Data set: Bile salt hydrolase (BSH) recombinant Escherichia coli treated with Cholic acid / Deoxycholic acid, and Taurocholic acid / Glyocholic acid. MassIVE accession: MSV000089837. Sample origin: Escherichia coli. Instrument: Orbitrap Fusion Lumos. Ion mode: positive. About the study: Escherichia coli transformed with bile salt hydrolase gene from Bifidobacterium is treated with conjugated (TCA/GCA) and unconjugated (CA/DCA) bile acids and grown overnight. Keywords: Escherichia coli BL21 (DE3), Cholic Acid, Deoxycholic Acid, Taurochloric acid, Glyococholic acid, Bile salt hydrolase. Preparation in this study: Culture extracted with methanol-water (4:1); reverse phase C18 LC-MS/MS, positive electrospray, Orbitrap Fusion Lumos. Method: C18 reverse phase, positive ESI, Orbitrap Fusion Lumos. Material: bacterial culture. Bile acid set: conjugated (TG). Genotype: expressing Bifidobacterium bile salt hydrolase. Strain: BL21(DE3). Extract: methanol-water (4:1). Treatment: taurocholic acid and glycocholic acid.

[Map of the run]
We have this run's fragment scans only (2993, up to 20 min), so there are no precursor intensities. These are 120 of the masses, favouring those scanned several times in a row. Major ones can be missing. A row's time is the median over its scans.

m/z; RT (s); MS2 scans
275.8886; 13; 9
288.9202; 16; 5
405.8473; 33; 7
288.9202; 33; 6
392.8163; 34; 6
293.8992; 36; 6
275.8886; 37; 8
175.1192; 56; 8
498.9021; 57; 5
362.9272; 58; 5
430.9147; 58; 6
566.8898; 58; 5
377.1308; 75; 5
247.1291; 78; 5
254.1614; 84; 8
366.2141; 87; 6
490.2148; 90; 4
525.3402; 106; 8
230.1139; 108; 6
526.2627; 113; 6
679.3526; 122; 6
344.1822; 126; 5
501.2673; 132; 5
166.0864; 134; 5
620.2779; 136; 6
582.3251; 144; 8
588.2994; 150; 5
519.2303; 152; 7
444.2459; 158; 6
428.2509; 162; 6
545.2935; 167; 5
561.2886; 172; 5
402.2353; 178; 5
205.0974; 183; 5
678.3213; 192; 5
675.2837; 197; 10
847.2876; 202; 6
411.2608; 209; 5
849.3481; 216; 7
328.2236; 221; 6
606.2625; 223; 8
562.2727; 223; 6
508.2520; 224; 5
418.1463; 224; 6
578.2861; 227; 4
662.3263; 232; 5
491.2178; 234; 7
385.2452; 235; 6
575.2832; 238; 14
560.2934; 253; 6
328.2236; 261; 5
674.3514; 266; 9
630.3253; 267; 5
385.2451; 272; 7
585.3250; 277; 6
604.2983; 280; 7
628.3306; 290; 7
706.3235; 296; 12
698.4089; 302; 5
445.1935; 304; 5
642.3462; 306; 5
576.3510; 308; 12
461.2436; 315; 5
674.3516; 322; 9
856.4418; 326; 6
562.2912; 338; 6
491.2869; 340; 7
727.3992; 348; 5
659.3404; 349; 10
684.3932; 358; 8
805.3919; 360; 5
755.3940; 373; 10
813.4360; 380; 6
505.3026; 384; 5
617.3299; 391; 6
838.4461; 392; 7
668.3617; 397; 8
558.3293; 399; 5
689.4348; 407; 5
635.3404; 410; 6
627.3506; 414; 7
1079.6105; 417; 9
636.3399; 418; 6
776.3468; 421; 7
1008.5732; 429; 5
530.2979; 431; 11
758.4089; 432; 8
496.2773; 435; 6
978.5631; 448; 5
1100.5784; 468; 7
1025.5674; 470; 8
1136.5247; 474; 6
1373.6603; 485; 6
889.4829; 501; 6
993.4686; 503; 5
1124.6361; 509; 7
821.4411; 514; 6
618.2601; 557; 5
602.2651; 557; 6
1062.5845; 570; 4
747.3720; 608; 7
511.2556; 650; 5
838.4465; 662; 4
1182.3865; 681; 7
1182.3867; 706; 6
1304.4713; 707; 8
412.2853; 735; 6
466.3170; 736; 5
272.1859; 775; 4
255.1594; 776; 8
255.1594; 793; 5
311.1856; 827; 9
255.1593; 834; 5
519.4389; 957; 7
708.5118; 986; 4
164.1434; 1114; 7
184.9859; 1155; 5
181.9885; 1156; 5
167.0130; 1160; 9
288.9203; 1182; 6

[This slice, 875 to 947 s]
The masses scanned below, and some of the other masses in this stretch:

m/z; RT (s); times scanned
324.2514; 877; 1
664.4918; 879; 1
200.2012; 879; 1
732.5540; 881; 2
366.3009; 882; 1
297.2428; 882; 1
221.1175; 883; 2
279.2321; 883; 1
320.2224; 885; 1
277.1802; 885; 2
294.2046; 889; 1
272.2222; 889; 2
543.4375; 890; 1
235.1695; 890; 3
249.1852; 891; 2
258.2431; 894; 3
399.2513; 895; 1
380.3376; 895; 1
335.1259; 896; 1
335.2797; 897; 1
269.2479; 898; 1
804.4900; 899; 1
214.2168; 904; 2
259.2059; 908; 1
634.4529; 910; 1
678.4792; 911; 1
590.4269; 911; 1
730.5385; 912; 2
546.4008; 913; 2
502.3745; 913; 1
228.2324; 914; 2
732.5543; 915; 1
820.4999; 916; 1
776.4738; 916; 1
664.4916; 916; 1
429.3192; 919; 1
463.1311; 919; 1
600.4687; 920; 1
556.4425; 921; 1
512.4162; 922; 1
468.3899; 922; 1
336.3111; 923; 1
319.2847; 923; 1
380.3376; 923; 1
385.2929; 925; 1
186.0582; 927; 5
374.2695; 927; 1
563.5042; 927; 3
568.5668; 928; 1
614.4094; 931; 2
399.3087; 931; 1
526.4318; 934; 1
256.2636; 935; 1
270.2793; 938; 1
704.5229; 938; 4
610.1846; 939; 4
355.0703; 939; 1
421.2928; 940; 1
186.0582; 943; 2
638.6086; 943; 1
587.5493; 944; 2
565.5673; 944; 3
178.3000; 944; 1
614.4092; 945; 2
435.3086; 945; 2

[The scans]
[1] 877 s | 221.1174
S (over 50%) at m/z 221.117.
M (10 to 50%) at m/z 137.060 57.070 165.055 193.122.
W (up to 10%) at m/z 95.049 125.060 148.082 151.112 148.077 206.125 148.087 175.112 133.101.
Composition C13H17O3+; not identified further. Estimated probability 1.00.
Annotated peaks:
  m/z 57.070 C4H9+
  m/z 95.049 C6H7O+
  m/z 125.060 C7H9O2+ (loss of C6H8O)
  m/z 133.101 C10H13+ (loss of C3H4O3)
  m/z 137.060 C8H9O2+ (loss of C5H8O)
  m/z 151.112 C10H15O+ (loss of C3H2O2)
  m/z 165.055 C9H9O3+ (loss of C4H8)
  m/z 175.112 C12H15O+ (loss of CH2O2)
  m/z 193.122 C12H17O2+ (loss of CO)
  m/z 221.117 C13H17O3+ precursor

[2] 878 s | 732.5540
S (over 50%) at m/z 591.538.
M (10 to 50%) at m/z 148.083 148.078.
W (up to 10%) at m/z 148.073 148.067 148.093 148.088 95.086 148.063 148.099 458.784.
Composition C40H79NO8P+; not identified further. This scan alone may not settle the call.

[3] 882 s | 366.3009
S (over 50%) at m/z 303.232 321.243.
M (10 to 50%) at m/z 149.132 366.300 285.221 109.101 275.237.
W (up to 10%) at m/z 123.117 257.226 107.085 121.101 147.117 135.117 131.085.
Composition C22H40NO3+; not identified further. Estimated probability 1.00.
Annotated peaks:
  m/z 107.085 C8H11+
  m/z 109.101 C8H13+
  m/z 121.101 C9H13+
  m/z 123.117 C9H15+
  m/z 131.085 C10H11+
  m/z 135.117 C10H15+
  m/z 147.117 C11H15+
  m/z 149.132 C11H17+
  m/z 257.226 C19H29+
  m/z 275.237 C19H31O+ (loss of C3H9NO2)
  m/z 285.221 C20H29O+
  m/z 303.232 C20H31O2+
  m/z 321.243 C20H33O3+ (loss of C2H7N)
  m/z 366.300 C22H40NO3+ precursor

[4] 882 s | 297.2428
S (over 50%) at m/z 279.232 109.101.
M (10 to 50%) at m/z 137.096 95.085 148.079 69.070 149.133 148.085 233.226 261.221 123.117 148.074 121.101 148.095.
Composition C18H33O3+; not identified further. Estimated probability 1.00.
Annotated peaks:
  m/z 69.070 C5H9+
  m/z 95.085 C7H11+
  m/z 109.101 C8H13+
  m/z 121.101 C9H13+
  m/z 123.117 C9H15+
  m/z 137.096 C9H13O+
  m/z 149.133 C11H17+
  m/z 233.226 C17H29+ (loss of CH2O2 + H2O)
  m/z 261.221 C18H29O+ (loss of 2 H2O)
  m/z 279.232 C18H31O2+ (loss of H2O)

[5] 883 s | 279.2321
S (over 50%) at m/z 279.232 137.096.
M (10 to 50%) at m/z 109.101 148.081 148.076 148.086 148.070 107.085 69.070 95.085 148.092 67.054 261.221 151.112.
Composition C18H31O2+; not identified further. Estimated probability 1.00.
Annotated peaks:
  m/z 67.054 C5H7+
  m/z 69.070 C5H9+
  m/z 95.085 C7H11+
  m/z 107.085 C8H11+
  m/z 109.101 C8H13+
  m/z 137.096 C9H13O+
  m/z 151.112 C10H15O+
  m/z 261.221 C18H29O+ (loss of H2O)
  m/z 279.232 C18H31O2+ precursor

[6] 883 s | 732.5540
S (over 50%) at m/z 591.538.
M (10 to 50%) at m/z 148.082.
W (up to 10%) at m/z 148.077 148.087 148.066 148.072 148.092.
[M+H]+ of PE 35:1, C40H78NO8P (rule-based lipid annotation).

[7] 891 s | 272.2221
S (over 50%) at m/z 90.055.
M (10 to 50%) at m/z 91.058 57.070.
Composition C15H30NO3+; not identified further. Estimated probability 1.00. Class: Carboxylic acids and derivatives.
Annotated peaks:
  m/z 57.070 C4H9+
  m/z 90.055 C3H8NO2+

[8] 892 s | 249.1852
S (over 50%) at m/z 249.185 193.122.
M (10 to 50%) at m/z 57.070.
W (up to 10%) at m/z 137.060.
Likely 3',5'-Bis(tert-butyl)-4'-hydroxyacetophenone, CC(=O)c1cc(C(C)(C)C)c(O)c(C(C)(C)C)c1 (C16H24O2, [M+H]+). Estimated probability 0.76.
Annotated peaks:
  m/z 57.070 C4H9+ from *C(C)(C)C
  m/z 137.060 C8H9O2+
  m/z 193.122 C12H17O2+ from *c1cc(C(C)=O)cc(C(C)(C)C)c1O
  m/z 249.185 C16H25O2+ precursor
Candidates for C16H24O2 [M+H]+, with the chance of each:
  76% 3',5'-Bis(tert-butyl)-4'-hydroxyacetophenone, CC(=O)c1cc(C(C)(C)C)c(O)c(C(C)(C)C)c1
  3% 1-(3,5-ditert-butyl-2-hydroxyphenyl)ethanone, CC(=O)c1cc(C(C)(C)C)cc(C(C)(C)C)c1O
  3% 7-tert-butyl-2,2,8-trimethyl-3,4-dihydrochromen-6-ol, Cc1c2c(cc(O)c1C(C)(C)C)CCC(C)(C)O2
  18% not listed

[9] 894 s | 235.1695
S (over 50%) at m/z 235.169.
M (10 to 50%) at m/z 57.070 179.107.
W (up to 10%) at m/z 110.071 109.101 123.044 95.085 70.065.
Likely 3,5-Ditert-butyl-4-hydroxybenzaldehyde, CC(C)(C)c1cc(C=O)cc(C(C)(C)C)c1O (C15H22O2, [M+H]+). Estimated probability 0.86.
Annotated peaks:
  m/z 57.070 C4H9+ from *C(C)(C)C
  m/z 95.085 C7H11+
  m/z 109.101 C8H13+
  m/z 123.044 C7H7O2+
  m/z 179.107 C11H15O2+ from *c1cc(C=O)cc(C(C)(C)C)c1O
  m/z 235.169 C15H23O2+ precursor
Candidates for C15H22O2 [M+H]+, with the chance of each:
  86% 3,5-Ditert-butyl-4-hydroxybenzaldehyde, CC(C)(C)c1cc(C=O)cc(C(C)(C)C)c1O
  6% 3,5-Di-tert-butylsalicylaldehyde, CC(C)(C)c1cc(C=O)c(O)c(C(C)(C)C)c1
  8% not listed

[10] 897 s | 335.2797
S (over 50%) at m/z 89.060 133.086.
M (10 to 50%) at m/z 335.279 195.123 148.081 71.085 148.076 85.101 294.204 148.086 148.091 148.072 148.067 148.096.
Composition C18H39O5+; not identified further. Estimated probability 0.99. Class: Organooxygen compounds. May be an in-source fragment.
Annotated peaks:
  m/z 71.085 C5H11+
  m/z 85.101 C6H13+
  m/z 195.123 C8H19O5+
  m/z 335.279 C18H39O5+ precursor

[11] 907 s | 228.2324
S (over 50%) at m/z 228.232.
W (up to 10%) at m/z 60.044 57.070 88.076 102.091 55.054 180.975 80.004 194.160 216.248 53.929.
[M+H]+ of C14H29NO; a weak lead is Tetradecanamide, CCCCCCCCCCCCCC(N)=O or something close to it. Estimated probability 0.53.
Annotated peaks:
  m/z 55.054 C4H7+
  m/z 57.070 C4H9+
  m/z 60.044 C2H6NO+
  m/z 88.076 C4H10NO+
  m/z 102.091 C5H12NO+
  m/z 228.232 C14H30NO+ precursor

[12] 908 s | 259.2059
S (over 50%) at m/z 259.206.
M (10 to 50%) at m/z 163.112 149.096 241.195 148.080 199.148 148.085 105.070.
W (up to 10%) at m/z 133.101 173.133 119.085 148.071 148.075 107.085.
Composition C18H27O+; not identified further. Estimated probability 1.00.
Annotated peaks:
  m/z 105.070 C8H9+
  m/z 107.085 C8H11+
  m/z 119.085 C9H11+
  m/z 133.101 C10H13+
  m/z 149.096 C10H13O+
  m/z 163.112 C11H15O+ (loss of C7H12)
  m/z 173.133 C13H17+ (loss of C5H10O)
  m/z 199.148 C15H19+ (loss of C3H8O)
  m/z 241.195 C18H25+ (loss of H2O)
  m/z 259.206 C18H27O+ precursor

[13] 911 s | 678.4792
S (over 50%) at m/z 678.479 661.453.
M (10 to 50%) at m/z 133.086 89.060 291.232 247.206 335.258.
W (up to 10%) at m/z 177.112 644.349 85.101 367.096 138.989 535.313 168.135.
Ion C35H68NO11+, likely [M+NH4]+ of C35H64O11; structure open. Estimated probability 0.97.
Annotated peaks:
  m/z 85.101 C6H13+
  m/z 89.060 C4H9O2+
  m/z 133.086 C6H13O3+
  m/z 177.112 C8H17O4+
  m/z 247.206 C17H27O+
  m/z 291.232 C19H31O2+
  m/z 335.258 C21H35O3+
  m/z 661.453 C35H65O11+ (loss of NH3)
  m/z 678.479 C35H68NO11+ precursor
Candidates for C35H64O11 [M+NH4]+, with the chance of each:
  49% CCCCCCCCCc1ccc(OCCOCCOCCOCCOCCOCCOCCOCCOCCOCCO)cc1
  9% CCCCCCCCCc1ccccc1OCCOCCOCCOCCOCCOCCOCCOCCOCCOCCO
  4% CCC(C)CCC(CC)c1ccc(OCCOCCOCCOCCOCCOCCOCCOCCOCCOCCO)cc1
  4% CC(C)C(C)CC(C)(C)c1ccc(OCCOCCOCCOCCOCCOCCOCCOCCOCCOCCO)cc1
  34% not listed

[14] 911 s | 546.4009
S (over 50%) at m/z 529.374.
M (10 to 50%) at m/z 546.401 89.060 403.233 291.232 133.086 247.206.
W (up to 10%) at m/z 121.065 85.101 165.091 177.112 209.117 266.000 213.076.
Ion C29H56NO8+, likely [M+NH4]+ of C29H52O8; structure open. Estimated probability 0.96. Class: Benzene and substituted derivatives.
Annotated peaks:
  m/z 85.101 C6H13+
  m/z 121.065 C8H9O+
  m/z 165.091 C10H13O2+
  m/z 209.117 C12H17O3+
  m/z 213.076 C10H13O5+
  m/z 247.206 C17H27O+
  m/z 291.232 C19H31O2+
  m/z 403.233 C20H35O8+
  m/z 529.374 C29H53O8+ (loss of NH3)
  m/z 546.401 C29H56NO8+ precursor
Candidates for C29H52O8 [M+NH4]+, with the chance of each:
  31% CCCCCCC(C)(C)c1ccc(OCCOCCOCCOCCOCCOCCOCCO)cc1
  15% CCCCCCCCCc1ccc(OCCOCCOCCOCCOCCOCCOCCO)cc1
  5% CCC(C)CCC(CC)c1ccc(OCCOCCOCCOCCOCCOCCOCCO)cc1
  4% CC(C)CCCCCCc1ccc(OCCOCCOCCOCCOCCOCCOCCO)cc1
  45% not listed

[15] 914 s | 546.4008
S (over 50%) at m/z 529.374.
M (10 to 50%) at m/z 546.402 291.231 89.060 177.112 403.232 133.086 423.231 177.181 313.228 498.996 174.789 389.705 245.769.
Ion C29H56NO8+, likely [M+NH4]+ of C29H52O8; structure open. This scan alone may not settle the call. Estimated probability 0.91.
Annotated peaks:
  m/z 291.231 C19H31O2+
  m/z 403.232 C20H35O8+
  m/z 529.374 C29H53O8+ (loss of NH3)
  m/z 546.402 C29H56NO8+ precursor

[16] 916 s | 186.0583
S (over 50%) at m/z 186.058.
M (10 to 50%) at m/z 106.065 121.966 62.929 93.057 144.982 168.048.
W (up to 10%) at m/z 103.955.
Reads as metal adduct ion. Estimated probability 0.51.

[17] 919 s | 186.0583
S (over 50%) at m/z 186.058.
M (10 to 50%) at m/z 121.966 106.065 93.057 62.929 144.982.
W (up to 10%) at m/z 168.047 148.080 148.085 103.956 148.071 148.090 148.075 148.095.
Reads as metal adduct ion. Estimated probability 0.51.

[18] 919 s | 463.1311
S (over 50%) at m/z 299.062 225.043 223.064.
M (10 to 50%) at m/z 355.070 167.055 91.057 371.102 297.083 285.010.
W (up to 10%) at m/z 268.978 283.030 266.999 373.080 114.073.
Reads as siloxane background ion. Estimated probability 0.92.

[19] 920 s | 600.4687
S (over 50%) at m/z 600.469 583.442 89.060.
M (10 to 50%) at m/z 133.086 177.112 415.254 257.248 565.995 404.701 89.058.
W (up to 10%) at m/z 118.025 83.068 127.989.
[M+NH4]+ of C30H62O10; probably Polidocanol, CCCCCCCCCCCCOCCOCCOCCOCCOCCOCCOCCOCCOCCO or a near isomer. Estimated probability 0.73. Class: Organooxygen compounds.
Annotated peaks:
  m/z 89.060 C4H9O2+
  m/z 133.086 C6H13O3+
  m/z 177.112 C8H17O4+
  m/z 257.248 C16H33O2+
  m/z 415.254 C18H39O10+
  m/z 583.442 C30H63O10+ (loss of NH3)
  m/z 600.469 C30H66NO10+ precursor

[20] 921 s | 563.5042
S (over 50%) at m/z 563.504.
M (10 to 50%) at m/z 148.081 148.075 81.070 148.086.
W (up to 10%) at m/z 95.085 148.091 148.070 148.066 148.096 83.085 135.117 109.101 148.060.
Tentative composition C36H67O4+. This scan alone may not settle the call.

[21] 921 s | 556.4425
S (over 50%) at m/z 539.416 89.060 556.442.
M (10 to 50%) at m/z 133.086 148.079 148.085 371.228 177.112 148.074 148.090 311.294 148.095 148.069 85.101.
Ion C28H62NO9+, likely [M+NH4]+ of C28H58O9; structure open. Estimated probability 0.89. Class: Organooxygen compounds.
Annotated peaks:
  m/z 85.101 C6H13+
  m/z 89.060 C4H9O2+
  m/z 133.086 C6H13O3+
  m/z 177.112 C8H17O4+
  m/z 371.228 C16H35O9+
  m/z 539.416 C28H59O9+ (loss of NH3)
  m/z 556.442 C28H62NO9+ precursor
Candidates for C28H58O9 [M+NH4]+, with the chance of each:
  47% Octaethylene glycol monododecyl ether, CCCCCCCCCCCCOCCOCCOCCOCCOCCOCCOCCOCCO
  53% not listed

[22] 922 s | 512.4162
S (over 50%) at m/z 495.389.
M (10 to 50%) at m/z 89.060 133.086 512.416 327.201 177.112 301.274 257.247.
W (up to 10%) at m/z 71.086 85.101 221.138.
[M+NH4]+ of C26H54O8; a weak lead is Dodecylheptaglycol, CCCCCCCCCCCCOCCOCCOCCOCCOCCOCCOCCO or something close to it. Estimated probability 0.66. Class: Organooxygen compounds.
Annotated peaks:
  m/z 71.086 C5H11+
  m/z 85.101 C6H13+
  m/z 89.060 C4H9O2+
  m/z 133.086 C6H13O3+
  m/z 177.112 C8H17O4+
  m/z 221.138 C10H21O5+
  m/z 257.247 C16H33O2+
  m/z 327.201 C14H31O8+
  m/z 495.389 C26H55O8+ (loss of NH3)
  m/z 512.416 C26H58NO8+ precursor

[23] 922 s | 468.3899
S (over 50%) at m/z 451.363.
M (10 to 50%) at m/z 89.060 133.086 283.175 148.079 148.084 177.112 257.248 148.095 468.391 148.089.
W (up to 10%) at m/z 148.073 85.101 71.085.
Ion C24H54NO7+, likely [M+NH4]+ of C24H50O7; structure open. Estimated probability 0.75.
Annotated peaks:
  m/z 71.085 C5H11+
  m/z 85.101 C6H13+
  m/z 257.248 C16H33O2+
  m/z 283.175 C12H27O7+
  m/z 451.363 C24H51O7+ (loss of NH3)
  m/z 468.391 C24H54NO7+ precursor
Candidates for C24H50O7 [M+NH4]+, with the chance of each:
  38% Hexaethylene glycol monododecyl ether, CCCCCCCCCCCCOCCOCCOCCOCCOCCOCCO
  62% not listed

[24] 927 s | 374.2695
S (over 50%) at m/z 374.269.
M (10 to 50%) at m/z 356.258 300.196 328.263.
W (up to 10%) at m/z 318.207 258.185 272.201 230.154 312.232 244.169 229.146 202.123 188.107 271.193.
Ion C23H36NO3+, likely [M+H]+ of C23H35NO3; structure open. Estimated probability 0.85.
Annotated peaks:
  m/z 188.107 C12H14NO+
  m/z 202.123 C13H16NO+
  m/z 229.146 C15H19NO+•
  m/z 230.154 C15H20NO+
  m/z 244.169 C16H22NO+
  m/z 258.185 C17H24NO+
  m/z 272.201 C18H26NO+
  m/z 300.196 C19H26NO2+ (loss of C4H10O)
  m/z 312.232 C21H30NO+ (loss of C2H6O2)
  m/z 318.207 C19H28NO3+ (loss of C4H8)
  m/z 328.263 C22H34NO+ (loss of CH2O2)
  m/z 356.258 C23H34NO2+ (loss of H2O)
  m/z 374.269 C23H36NO3+ precursor

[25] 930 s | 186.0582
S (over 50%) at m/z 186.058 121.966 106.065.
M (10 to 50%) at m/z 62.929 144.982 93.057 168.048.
Reads as metal adduct ion. Estimated probability 0.51.

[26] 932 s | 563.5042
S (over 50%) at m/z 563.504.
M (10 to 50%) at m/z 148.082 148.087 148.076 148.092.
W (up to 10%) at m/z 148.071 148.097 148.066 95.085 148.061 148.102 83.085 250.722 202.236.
Low-mass fragments fit 95.085 C7H11+, 83.085 C6H11+.

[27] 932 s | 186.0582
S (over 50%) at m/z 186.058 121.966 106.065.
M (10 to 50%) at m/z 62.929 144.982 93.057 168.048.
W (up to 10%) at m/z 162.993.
Reads as metal adduct ion. Estimated probability 0.51.

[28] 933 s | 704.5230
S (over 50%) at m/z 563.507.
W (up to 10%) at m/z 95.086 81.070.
Composition C38H75NO8P+; not identified further.

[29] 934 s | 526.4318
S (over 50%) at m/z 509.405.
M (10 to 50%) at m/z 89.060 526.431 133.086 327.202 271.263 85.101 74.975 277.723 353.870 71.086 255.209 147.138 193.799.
Ion C27H60NO8+, likely [M+NH4]+ of C27H56O8; structure open. Estimated probability 0.94. Class: Organooxygen compounds.
Annotated peaks:
  m/z 71.086 C5H11+
  m/z 85.101 C6H13+
  m/z 147.138 C8H19O2+
  m/z 271.263 C17H35O2+
  m/z 327.202 C14H31O8+
  m/z 509.405 C27H57O8+ (loss of NH3)
  m/z 526.431 C27H60NO8+ precursor
Candidates for C27H56O8 [M+NH4]+, with the chance of each:
  32% CCCCCCCCCCCCCOCCOCCOCCOCCOCCOCCOCCO
  8% CC(C)CCCCCCCCCCOCCOCCOCCOCCOCCOCCOCCO
  60% not listed

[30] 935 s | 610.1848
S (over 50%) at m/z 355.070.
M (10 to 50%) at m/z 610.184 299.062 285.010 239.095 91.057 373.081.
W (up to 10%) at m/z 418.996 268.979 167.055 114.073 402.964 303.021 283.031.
Reads as siloxane background ion. Estimated probability 0.95.

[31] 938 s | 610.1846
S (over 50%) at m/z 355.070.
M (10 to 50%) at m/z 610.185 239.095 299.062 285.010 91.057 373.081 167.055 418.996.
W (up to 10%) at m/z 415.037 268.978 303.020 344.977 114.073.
Reads as siloxane background ion. Estimated probability 0.95.

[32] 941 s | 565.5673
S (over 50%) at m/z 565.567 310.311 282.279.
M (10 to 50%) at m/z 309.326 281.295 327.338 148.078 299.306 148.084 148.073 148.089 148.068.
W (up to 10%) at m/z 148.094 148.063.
[M+H]+ of C36H72N2O2; probably N-[2-(hexadecanoylamino)ethyl]octadecanamide, CCCCCCCCCCCCCCCCCC(=O)NCCNC(=O)CCCCCCCCCCCCCCC or a near isomer. Estimated probability 0.71.
Annotated peaks:
  m/z 281.295 C18H37N2+
  m/z 282.279 C18H36NO+
  m/z 299.306 C18H39N2O+
  m/z 309.326 C20H41N2+
  m/z 310.311 C20H40NO+
  m/z 327.338 C20H43N2O+
  m/z 565.567 C36H73N2O2+ precursor

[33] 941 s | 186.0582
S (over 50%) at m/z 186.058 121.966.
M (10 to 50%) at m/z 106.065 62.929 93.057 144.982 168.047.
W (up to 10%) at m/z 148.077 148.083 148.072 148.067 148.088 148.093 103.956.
Reads as metal adduct ion. Estimated probability 0.51.

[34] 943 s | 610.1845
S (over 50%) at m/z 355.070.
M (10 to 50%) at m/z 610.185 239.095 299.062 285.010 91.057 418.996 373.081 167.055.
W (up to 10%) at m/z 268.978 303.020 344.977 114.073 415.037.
Reads as siloxane background ion. Estimated probability 0.95.

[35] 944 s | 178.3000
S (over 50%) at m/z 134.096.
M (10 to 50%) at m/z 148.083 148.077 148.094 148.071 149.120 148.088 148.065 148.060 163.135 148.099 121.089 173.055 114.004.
Unassigned.

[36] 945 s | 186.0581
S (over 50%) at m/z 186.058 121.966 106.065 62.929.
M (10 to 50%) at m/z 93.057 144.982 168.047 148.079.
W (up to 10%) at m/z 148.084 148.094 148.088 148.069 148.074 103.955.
Reads as metal adduct ion. Estimated probability 0.51.

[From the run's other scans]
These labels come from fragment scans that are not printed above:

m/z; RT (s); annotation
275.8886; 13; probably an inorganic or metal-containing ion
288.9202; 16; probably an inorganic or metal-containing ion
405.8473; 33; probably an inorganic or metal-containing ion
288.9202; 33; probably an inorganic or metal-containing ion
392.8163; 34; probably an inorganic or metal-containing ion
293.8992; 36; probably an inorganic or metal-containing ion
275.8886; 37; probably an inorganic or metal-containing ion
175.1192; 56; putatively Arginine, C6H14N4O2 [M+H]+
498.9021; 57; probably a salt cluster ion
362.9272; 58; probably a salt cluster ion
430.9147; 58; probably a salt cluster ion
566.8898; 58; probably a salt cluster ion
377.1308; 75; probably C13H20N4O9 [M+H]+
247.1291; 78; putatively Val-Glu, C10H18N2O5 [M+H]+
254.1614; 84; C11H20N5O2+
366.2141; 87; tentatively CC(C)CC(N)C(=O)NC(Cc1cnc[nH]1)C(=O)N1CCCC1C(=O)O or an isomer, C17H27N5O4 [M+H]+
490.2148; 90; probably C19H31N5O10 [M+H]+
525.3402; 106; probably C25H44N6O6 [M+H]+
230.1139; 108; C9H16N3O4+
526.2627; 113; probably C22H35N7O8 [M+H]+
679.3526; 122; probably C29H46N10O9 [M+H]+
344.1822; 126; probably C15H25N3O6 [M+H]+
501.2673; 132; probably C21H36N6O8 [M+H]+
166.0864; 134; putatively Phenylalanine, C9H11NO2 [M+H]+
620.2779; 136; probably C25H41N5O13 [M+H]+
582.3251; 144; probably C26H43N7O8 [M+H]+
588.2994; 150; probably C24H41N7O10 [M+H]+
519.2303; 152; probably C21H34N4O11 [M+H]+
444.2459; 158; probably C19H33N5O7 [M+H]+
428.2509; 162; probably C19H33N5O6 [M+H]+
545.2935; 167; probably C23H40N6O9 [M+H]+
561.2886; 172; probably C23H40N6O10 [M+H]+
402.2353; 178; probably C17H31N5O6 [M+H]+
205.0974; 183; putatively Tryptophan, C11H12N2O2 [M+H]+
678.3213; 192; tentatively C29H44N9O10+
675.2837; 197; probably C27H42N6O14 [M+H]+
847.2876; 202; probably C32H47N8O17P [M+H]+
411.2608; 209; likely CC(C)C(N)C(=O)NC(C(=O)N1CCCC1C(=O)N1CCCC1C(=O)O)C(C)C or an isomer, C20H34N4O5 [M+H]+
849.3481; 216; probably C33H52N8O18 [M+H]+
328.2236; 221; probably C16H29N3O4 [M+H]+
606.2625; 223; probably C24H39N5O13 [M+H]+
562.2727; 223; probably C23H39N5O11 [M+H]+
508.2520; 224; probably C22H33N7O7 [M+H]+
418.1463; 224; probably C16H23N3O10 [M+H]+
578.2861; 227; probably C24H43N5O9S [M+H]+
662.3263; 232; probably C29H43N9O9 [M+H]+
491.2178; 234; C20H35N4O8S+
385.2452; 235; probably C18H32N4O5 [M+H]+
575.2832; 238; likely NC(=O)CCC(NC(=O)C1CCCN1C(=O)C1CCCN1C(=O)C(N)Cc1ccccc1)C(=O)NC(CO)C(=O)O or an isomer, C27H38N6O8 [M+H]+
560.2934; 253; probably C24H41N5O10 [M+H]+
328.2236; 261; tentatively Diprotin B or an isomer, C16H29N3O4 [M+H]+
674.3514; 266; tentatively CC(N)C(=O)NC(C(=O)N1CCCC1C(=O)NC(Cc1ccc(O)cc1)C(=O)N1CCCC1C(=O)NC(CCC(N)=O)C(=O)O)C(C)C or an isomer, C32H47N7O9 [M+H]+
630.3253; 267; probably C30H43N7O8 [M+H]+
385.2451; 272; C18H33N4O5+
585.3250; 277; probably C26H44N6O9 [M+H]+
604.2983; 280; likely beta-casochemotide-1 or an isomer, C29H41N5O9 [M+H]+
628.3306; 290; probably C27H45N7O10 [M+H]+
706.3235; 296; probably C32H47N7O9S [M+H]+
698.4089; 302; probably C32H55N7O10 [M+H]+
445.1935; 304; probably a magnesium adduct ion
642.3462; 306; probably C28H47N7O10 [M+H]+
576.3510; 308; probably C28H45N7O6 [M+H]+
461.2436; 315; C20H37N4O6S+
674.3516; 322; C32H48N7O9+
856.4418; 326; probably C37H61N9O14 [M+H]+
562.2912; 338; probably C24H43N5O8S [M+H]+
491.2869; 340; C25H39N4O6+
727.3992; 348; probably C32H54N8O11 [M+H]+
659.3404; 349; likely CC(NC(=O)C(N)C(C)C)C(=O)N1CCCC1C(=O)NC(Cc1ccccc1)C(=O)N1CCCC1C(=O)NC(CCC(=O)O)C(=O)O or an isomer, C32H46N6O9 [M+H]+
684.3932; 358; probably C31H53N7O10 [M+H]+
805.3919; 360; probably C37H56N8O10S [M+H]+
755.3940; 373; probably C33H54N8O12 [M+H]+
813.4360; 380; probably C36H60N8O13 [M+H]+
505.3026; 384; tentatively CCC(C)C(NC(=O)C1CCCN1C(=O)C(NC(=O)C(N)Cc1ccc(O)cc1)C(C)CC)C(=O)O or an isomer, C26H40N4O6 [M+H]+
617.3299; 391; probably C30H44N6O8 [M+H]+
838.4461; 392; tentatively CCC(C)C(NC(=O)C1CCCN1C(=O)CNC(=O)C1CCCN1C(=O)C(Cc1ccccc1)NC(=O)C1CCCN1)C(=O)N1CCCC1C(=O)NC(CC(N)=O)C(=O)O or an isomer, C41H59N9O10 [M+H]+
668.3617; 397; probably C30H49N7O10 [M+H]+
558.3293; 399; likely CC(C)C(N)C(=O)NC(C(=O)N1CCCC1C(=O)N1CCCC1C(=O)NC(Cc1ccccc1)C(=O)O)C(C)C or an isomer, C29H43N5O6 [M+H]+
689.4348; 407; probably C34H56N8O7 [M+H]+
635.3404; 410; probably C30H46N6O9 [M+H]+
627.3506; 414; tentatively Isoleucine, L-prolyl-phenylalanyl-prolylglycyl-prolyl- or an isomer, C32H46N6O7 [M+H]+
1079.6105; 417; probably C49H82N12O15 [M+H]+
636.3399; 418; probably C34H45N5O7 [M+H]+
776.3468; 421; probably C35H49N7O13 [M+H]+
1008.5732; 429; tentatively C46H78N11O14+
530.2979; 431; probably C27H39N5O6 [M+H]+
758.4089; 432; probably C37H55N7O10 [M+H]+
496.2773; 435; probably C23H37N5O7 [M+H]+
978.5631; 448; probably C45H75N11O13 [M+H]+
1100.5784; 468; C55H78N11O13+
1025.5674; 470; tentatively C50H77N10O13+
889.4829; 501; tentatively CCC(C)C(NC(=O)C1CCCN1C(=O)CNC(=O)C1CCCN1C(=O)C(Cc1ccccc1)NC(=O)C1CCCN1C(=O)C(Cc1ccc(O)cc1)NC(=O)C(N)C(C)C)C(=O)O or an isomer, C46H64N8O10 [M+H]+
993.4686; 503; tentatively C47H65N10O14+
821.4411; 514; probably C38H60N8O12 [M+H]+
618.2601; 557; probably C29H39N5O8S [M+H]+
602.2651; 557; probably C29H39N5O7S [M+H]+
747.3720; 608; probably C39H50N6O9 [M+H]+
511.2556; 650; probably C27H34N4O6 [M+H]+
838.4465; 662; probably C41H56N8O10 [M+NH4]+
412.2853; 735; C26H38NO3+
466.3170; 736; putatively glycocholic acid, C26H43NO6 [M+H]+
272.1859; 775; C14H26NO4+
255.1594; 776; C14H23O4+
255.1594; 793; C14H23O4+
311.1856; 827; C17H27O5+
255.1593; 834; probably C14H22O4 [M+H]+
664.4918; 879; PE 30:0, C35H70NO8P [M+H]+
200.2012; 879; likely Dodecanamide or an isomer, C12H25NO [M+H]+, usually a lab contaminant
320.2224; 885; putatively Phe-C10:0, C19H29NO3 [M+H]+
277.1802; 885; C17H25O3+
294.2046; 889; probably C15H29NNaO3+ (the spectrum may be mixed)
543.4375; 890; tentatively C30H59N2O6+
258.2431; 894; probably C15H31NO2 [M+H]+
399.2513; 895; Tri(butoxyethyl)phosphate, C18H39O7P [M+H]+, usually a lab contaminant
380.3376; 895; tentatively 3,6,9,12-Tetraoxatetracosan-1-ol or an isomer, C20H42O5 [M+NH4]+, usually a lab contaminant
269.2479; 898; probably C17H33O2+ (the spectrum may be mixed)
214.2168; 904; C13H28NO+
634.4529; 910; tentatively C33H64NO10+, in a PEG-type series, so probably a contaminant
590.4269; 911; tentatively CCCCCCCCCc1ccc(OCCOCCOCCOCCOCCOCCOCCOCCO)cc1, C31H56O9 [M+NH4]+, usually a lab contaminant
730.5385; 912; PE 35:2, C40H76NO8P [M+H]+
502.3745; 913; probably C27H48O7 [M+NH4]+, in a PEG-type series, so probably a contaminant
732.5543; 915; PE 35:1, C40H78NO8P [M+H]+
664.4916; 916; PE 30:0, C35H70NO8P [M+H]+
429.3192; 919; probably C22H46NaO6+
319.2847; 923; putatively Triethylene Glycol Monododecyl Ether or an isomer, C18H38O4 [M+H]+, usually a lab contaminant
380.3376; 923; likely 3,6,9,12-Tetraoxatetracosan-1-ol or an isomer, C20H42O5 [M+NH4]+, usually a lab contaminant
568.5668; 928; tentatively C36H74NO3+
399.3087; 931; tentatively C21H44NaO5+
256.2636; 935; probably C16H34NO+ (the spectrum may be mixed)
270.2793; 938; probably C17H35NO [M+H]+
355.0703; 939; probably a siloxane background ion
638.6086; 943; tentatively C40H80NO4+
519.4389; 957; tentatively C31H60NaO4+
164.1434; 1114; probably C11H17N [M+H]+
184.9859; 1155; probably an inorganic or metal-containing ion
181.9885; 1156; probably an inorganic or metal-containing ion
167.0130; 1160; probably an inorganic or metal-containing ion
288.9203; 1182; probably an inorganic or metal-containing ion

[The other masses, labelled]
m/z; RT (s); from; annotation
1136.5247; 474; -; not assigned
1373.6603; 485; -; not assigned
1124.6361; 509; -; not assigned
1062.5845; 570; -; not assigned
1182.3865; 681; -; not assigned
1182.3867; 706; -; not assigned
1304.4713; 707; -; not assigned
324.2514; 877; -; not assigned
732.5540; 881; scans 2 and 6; PE 35:1, C40H78NO8P [M+H]+
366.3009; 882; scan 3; C22H40NO3+
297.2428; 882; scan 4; C18H33O3+
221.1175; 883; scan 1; C13H17O3+
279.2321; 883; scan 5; C18H31O2+
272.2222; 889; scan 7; C15H30NO3+
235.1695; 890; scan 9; likely 3,5-Ditert-butyl-4-hydroxybenzaldehyde, C15H22O2 [M+H]+, usually a lab contaminant
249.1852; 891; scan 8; likely 3',5'-Bis(tert-butyl)-4'-hydroxyacetophenone, C16H24O2 [M+H]+, usually a lab contaminant
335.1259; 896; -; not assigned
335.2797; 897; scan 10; C18H39O5+
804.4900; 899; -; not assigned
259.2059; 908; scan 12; C18H27O+
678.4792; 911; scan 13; probably C35H64O11 [M+NH4]+, in a PEG-type series, so probably a contaminant
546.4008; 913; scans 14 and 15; probably C29H52O8 [M+NH4]+, in a PEG-type series, so probably a contaminant
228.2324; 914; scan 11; tentatively Tetradecanamide or an isomer, C14H29NO [M+H]+, usually a lab contaminant
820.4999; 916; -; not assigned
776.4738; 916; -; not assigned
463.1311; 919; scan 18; probably a siloxane background ion
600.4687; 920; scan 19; likely Polidocanol or an isomer, C30H62O10 [M+NH4]+, usually a lab contaminant
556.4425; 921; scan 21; probably C28H58O9 [M+NH4]+
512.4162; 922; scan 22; tentatively Dodecylheptaglycol or an isomer, C26H54O8 [M+NH4]+, usually a lab contaminant
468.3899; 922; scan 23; probably C24H50O7 [M+NH4]+
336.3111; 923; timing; probably [M+NH4]+ of the molecule that gives 319.2847 (putatively Triethylene Glycol Monododecyl Ether or an isomer), usually a lab contaminant
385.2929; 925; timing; probably [M+Na]+ of the molecule that gives 380.3376 (likely 3,6,9,12-Tetraoxatetracosan-1-ol or an isomer), usually a lab contaminant
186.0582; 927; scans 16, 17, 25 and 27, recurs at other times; probably a metal adduct ion (perhaps background, or a peak's tail)
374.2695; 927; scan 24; probably C23H35NO3 [M+H]+
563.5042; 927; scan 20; tentatively C36H67O4+
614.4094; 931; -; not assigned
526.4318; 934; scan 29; probably C27H56O8 [M+NH4]+
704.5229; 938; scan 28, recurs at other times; probably C38H75NO8P+ (perhaps background, or a peak's tail)
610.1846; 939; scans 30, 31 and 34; probably a siloxane background ion
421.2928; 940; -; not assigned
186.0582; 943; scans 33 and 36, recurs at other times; probably a metal adduct ion (perhaps background, or a peak's tail)
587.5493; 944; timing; probably [M+Na]+ of the molecule that gives 565.5673 (likely N-[2-(hexadecanoylamino)ethyl]octadecanamide or an isomer), usually a lab contaminant
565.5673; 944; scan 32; likely N-[2-(hexadecanoylamino)ethyl]octadecanamide or an isomer, C36H72N2O2 [M+H]+, usually a lab contaminant
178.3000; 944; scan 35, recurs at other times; not assigned (perhaps background, or a peak's tail)
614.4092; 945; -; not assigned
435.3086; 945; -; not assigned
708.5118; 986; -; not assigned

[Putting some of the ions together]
- At 923 s, 2 masses probably come from one molecule, putatively Triethylene Glycol Monododecyl Ether or an isomer (C18H38O4), usually a lab contaminant: 319.2847 [M+H]+ and 336.3111 [M+NH4]+.
- At 923 s, 2 masses probably come from one molecule, likely 3,6,9,12-Tetraoxatetracosan-1-ol or an isomer (C20H42O5), usually a lab contaminant: 380.3376 [M+NH4]+ and 385.2929 [M+Na]+.
- At 944 s, 2 masses probably come from one molecule, likely N-[2-(hexadecanoylamino)ethyl]octadecanamide or an isomer (C36H72N2O2), usually a lab contaminant: 565.5673 [M+H]+ and 587.5493 [M+Na]+.